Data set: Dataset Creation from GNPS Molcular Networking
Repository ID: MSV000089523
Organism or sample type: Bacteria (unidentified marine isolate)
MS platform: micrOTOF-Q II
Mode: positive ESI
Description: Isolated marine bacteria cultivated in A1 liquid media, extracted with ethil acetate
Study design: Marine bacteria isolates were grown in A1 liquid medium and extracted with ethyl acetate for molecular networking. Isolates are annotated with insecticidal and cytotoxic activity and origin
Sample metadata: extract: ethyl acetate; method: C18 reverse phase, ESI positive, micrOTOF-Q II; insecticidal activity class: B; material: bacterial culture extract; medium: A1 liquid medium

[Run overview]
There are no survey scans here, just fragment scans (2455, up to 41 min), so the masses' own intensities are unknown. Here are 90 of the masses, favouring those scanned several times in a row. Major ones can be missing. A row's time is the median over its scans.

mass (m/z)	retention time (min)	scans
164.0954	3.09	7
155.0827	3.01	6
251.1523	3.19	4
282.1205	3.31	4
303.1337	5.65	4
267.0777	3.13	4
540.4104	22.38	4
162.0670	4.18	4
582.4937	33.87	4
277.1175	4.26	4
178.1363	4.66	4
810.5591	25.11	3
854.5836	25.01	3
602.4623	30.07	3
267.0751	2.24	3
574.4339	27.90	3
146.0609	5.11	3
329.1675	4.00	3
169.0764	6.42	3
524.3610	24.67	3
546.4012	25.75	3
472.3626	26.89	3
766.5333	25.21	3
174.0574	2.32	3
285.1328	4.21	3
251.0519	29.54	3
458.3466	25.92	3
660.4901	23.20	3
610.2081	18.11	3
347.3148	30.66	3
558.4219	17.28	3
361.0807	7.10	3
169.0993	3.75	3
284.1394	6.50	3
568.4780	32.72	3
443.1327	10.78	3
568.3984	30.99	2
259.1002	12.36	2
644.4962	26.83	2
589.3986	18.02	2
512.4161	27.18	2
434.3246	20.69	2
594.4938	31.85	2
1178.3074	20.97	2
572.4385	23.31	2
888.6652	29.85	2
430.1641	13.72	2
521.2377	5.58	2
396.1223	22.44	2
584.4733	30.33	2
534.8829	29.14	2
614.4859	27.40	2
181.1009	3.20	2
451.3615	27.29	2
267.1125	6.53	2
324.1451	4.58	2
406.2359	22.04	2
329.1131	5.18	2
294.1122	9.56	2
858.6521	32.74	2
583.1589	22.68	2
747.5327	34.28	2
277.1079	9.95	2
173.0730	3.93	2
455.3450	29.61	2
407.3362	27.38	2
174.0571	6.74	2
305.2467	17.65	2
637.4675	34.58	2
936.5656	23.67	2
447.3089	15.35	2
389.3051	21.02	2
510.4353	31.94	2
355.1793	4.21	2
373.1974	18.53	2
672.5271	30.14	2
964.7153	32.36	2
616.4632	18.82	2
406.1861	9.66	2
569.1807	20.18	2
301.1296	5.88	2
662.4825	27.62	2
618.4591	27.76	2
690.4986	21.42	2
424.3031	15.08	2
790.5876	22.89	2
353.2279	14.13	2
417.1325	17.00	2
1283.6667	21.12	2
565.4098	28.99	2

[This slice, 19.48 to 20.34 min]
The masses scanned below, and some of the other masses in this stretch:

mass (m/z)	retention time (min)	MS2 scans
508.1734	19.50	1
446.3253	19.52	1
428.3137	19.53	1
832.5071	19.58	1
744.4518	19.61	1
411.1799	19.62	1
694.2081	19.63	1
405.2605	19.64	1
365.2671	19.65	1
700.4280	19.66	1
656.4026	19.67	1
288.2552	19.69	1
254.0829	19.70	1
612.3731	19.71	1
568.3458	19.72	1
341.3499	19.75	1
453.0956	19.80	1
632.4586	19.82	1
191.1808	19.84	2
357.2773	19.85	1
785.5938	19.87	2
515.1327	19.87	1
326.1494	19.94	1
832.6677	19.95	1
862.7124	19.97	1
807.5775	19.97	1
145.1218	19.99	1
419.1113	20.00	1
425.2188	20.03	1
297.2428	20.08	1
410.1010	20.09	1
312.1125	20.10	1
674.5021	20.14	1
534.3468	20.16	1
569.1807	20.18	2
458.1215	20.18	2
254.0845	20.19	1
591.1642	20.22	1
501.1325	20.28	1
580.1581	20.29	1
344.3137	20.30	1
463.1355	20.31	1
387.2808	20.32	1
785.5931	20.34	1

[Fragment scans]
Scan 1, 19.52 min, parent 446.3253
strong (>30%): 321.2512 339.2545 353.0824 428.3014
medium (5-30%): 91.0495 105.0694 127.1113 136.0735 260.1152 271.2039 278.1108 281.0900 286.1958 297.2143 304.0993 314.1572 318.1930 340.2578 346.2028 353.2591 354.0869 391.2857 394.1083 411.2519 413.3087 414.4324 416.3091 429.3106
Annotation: Best ion formula, uncertain: C27H44NO4+. This ion alone may not settle the call. Much of the strong signal is not assigned to this ion.

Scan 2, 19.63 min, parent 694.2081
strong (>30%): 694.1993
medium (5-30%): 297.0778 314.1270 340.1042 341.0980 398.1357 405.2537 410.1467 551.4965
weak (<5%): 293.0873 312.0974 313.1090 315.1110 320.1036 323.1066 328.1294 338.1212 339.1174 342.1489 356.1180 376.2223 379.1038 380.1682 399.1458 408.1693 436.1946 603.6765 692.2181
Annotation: Tentative formulas, best first: C42H32NO9+, score 0.18. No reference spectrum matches.

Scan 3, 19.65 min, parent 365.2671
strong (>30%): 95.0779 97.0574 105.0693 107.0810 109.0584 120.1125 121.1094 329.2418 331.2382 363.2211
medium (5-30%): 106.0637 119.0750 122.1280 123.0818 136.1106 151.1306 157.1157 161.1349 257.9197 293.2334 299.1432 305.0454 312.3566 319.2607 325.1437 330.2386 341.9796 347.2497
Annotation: Mass differences fit 2 H2O to 329.2418, CH2O2 to 319.2607. Small ions: 120.1125 C4H14N3O+. No confident formula. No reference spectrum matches.

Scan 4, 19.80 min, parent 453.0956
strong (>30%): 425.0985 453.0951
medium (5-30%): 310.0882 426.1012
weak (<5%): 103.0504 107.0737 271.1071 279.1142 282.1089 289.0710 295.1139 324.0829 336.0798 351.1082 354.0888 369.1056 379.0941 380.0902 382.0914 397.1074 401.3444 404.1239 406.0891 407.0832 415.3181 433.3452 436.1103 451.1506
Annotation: Mass differences fit CO to 425.0985, C2H2O3 to 379.0941. No confident formula. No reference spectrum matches.

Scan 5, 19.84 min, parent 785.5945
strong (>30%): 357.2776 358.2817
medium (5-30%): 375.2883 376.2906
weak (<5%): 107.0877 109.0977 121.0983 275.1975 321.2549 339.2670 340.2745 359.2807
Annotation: Composition C48H81O8+; not identified further.
Annotated peaks: 357.2776 C24H37O2+ | 375.2883 C24H39O3+

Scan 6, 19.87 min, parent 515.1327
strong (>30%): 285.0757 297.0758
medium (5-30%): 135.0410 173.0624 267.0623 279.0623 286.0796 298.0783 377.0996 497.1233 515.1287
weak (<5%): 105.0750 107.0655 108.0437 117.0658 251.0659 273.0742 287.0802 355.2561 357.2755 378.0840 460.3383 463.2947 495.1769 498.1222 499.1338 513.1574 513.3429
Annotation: Mass differences fit H2O to 497.1233. Tentative formulas, best first: C21H27N2O11S+, score 0.27. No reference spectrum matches.

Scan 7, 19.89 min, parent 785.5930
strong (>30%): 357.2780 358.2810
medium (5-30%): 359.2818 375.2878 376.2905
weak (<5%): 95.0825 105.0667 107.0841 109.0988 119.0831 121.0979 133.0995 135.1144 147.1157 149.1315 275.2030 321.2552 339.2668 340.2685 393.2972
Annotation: Composition C48H81O8+; not identified further.
Annotated peaks: 339.2668 C24H35O+ | 357.2780 C24H37O2+ | 375.2878 C24H39O3+

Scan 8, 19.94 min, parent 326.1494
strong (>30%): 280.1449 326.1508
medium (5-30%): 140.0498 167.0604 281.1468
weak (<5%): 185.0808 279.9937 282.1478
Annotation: Likely formula C18H19N3O3 ([M+H]+, ion C18H20N3O3+).
Annotated peaks: 140.0498 C10H6N+ | 167.0604 C11H7N2+ | 280.1449 C17H18N3O+ (loss of CH2O2) | 326.1508 precursor
Structure candidates for C18H19N3O3 [M+H]+, most likely first: CC(C)CC(NC(=O)c1cc2c(cn1)[nH]c1ccccc12)C(=O)O, p=9% | CCC(C)C(NC(=O)c1cc2c(cn1)[nH]c1ccccc12)C(=O)O, p=5% | none of these, p=86%

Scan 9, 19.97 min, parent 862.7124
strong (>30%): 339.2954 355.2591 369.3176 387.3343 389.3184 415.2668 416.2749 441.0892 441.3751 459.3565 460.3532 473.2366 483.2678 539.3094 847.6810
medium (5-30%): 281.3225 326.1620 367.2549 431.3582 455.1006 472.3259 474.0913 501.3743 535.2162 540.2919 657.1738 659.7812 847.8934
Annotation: Best ion formula, uncertain: C52H96NO8+. This ion alone may not settle the call.

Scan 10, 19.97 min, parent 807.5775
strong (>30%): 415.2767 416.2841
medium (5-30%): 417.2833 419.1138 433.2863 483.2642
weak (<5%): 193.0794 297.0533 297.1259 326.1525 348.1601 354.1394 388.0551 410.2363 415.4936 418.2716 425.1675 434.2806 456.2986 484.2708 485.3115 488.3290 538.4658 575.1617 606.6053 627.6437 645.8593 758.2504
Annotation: Best ion formula, uncertain: C48H80NaO8+.
Annotated peaks: 415.2767 C24H40NaO4+ | 483.2642 C27H40NaO6+ | 485.3115 C26H45O8+

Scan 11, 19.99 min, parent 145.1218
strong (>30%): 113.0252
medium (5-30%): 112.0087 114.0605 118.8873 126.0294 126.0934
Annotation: Likely formula C8H16O2 ([M+H]+, ion C8H17O2+). Much of the strong signal is not assigned to this ion.

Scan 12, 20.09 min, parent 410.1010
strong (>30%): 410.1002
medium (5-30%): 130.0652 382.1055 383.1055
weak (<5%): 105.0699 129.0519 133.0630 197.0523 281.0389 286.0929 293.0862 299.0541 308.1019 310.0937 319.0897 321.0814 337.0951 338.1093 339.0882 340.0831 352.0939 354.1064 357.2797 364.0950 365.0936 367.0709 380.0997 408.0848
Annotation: Mass differences fit CO to 382.1055, CH2O2 to 364.0950. Small ions: 130.0652 C9H8N+. Often a marker: 130.0652 (indole methylene); isomers are possible. No confident formula. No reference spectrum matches.

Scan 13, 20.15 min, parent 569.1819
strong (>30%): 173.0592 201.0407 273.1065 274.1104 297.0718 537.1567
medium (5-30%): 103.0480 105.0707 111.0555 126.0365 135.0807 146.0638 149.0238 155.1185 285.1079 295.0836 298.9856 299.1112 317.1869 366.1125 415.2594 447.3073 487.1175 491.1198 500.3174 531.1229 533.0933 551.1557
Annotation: Mass differences fit CH4O to 537.1567. Small ions: 155.1185 C8H15N2O+, 111.0555 C5H7N2O+, 103.0480 C3H7N2O2+. No confident formula. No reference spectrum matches.

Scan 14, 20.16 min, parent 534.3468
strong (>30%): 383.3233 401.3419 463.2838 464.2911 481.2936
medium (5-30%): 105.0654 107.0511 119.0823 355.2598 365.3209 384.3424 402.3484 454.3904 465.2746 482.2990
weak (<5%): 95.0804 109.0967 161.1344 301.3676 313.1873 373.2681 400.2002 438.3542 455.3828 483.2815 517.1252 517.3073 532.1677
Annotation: Composition C27H52NO7S+; not identified further.
Annotated peaks: 107.0511 C4H11OS+ | 161.1344 C9H21S+ | 355.2598 C24H35O2+ | 365.3209 C24H45S+ | 373.2681 C24H37O3+ | 384.3424 C23H46NO3+ | 401.3419 C24H49O2S+ | 454.3904 C27H52NO4+ (loss of SO3) | 463.2838 C27H43O4S+ | 481.2936 C27H45O5S+ (loss of 2 H2O + NH3)

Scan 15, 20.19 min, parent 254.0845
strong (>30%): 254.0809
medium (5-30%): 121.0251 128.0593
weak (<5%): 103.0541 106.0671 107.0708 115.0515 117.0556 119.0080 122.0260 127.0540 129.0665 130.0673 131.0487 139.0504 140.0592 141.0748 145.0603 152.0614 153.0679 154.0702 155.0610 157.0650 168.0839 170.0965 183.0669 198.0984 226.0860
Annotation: Small ions: 103.0541 C8H7+. No confident formula. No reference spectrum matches.

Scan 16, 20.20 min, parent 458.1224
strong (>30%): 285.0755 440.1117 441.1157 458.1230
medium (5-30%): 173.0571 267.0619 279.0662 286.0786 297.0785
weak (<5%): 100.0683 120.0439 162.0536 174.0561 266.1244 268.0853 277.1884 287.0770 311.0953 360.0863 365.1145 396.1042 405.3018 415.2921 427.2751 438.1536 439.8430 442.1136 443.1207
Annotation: Mass differences fit H2O to 440.1117. Tentative formulas, best first: C18H24N3O9S+, score 0.40. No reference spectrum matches.

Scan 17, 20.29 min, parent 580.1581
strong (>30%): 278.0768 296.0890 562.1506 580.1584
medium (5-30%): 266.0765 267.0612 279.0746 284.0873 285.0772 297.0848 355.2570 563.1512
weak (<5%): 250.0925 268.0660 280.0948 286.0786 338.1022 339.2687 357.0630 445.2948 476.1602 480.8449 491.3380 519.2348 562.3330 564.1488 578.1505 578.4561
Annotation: Tentative formulas, best first: C31H27NNaO9+, score 0.54; C33H26NO9+, score 0.25; C25H30N3O11S+, score 0.16. Top candidate: [M+Na]+ of C31H27NO9. Under C31H27NNaO9+: assigned product ions: 562.1506 C31H25NNaO8+, 338.1022 C19H16NO5+, 297.0848 C19H14NaO2+, 279.0746 C19H12NaO+, 278.0768 C15H13NNaO3+, 266.0765 C14H13NNaO3+. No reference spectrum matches.

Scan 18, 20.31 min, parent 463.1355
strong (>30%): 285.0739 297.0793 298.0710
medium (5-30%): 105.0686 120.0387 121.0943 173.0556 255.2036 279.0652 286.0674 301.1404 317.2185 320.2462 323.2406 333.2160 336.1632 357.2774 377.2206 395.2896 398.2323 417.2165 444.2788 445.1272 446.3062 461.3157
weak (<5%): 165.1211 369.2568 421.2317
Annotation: No confident formula. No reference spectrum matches.

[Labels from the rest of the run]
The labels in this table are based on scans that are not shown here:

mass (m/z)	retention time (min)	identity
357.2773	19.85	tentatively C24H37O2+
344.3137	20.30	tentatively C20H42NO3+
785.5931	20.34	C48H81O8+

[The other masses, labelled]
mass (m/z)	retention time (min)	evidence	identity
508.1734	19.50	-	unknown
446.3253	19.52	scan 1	tentatively C27H44NO4+ (the spectrum may be mixed)
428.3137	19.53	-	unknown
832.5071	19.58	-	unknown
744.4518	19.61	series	likely an ethoxylated polymer, in a series with steps of C2H4O
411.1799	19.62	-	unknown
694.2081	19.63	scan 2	unknown
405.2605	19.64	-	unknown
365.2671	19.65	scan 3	unknown
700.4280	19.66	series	likely an ethoxylated polymer, in a series with steps of C2H4O
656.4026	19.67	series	likely an ethoxylated polymer, in a series with steps of C2H4O
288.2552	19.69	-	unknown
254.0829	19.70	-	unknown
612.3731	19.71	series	likely an ethoxylated polymer, in a series with steps of C2H4O
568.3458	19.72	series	likely an ethoxylated polymer, in a series with steps of C2H4O
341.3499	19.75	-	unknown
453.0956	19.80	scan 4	unknown
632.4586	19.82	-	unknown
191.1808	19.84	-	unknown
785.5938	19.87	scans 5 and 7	C48H81O8+
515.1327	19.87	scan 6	unknown
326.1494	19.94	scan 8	probably C18H19N3O3 [M+H]+
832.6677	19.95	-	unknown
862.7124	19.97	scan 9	tentatively C52H96NO8+
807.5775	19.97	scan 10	tentatively C48H80NaO8+
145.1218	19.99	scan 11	probably C8H16O2 [M+H]+ (the spectrum may be mixed)
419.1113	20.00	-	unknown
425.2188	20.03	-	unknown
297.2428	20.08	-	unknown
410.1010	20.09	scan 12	unknown
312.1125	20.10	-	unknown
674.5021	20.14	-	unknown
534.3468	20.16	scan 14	C27H52NO7S+
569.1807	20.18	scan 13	unknown
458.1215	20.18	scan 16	unknown
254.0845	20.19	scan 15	unknown
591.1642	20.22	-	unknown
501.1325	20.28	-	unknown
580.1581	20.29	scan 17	unknown
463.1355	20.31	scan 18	unknown
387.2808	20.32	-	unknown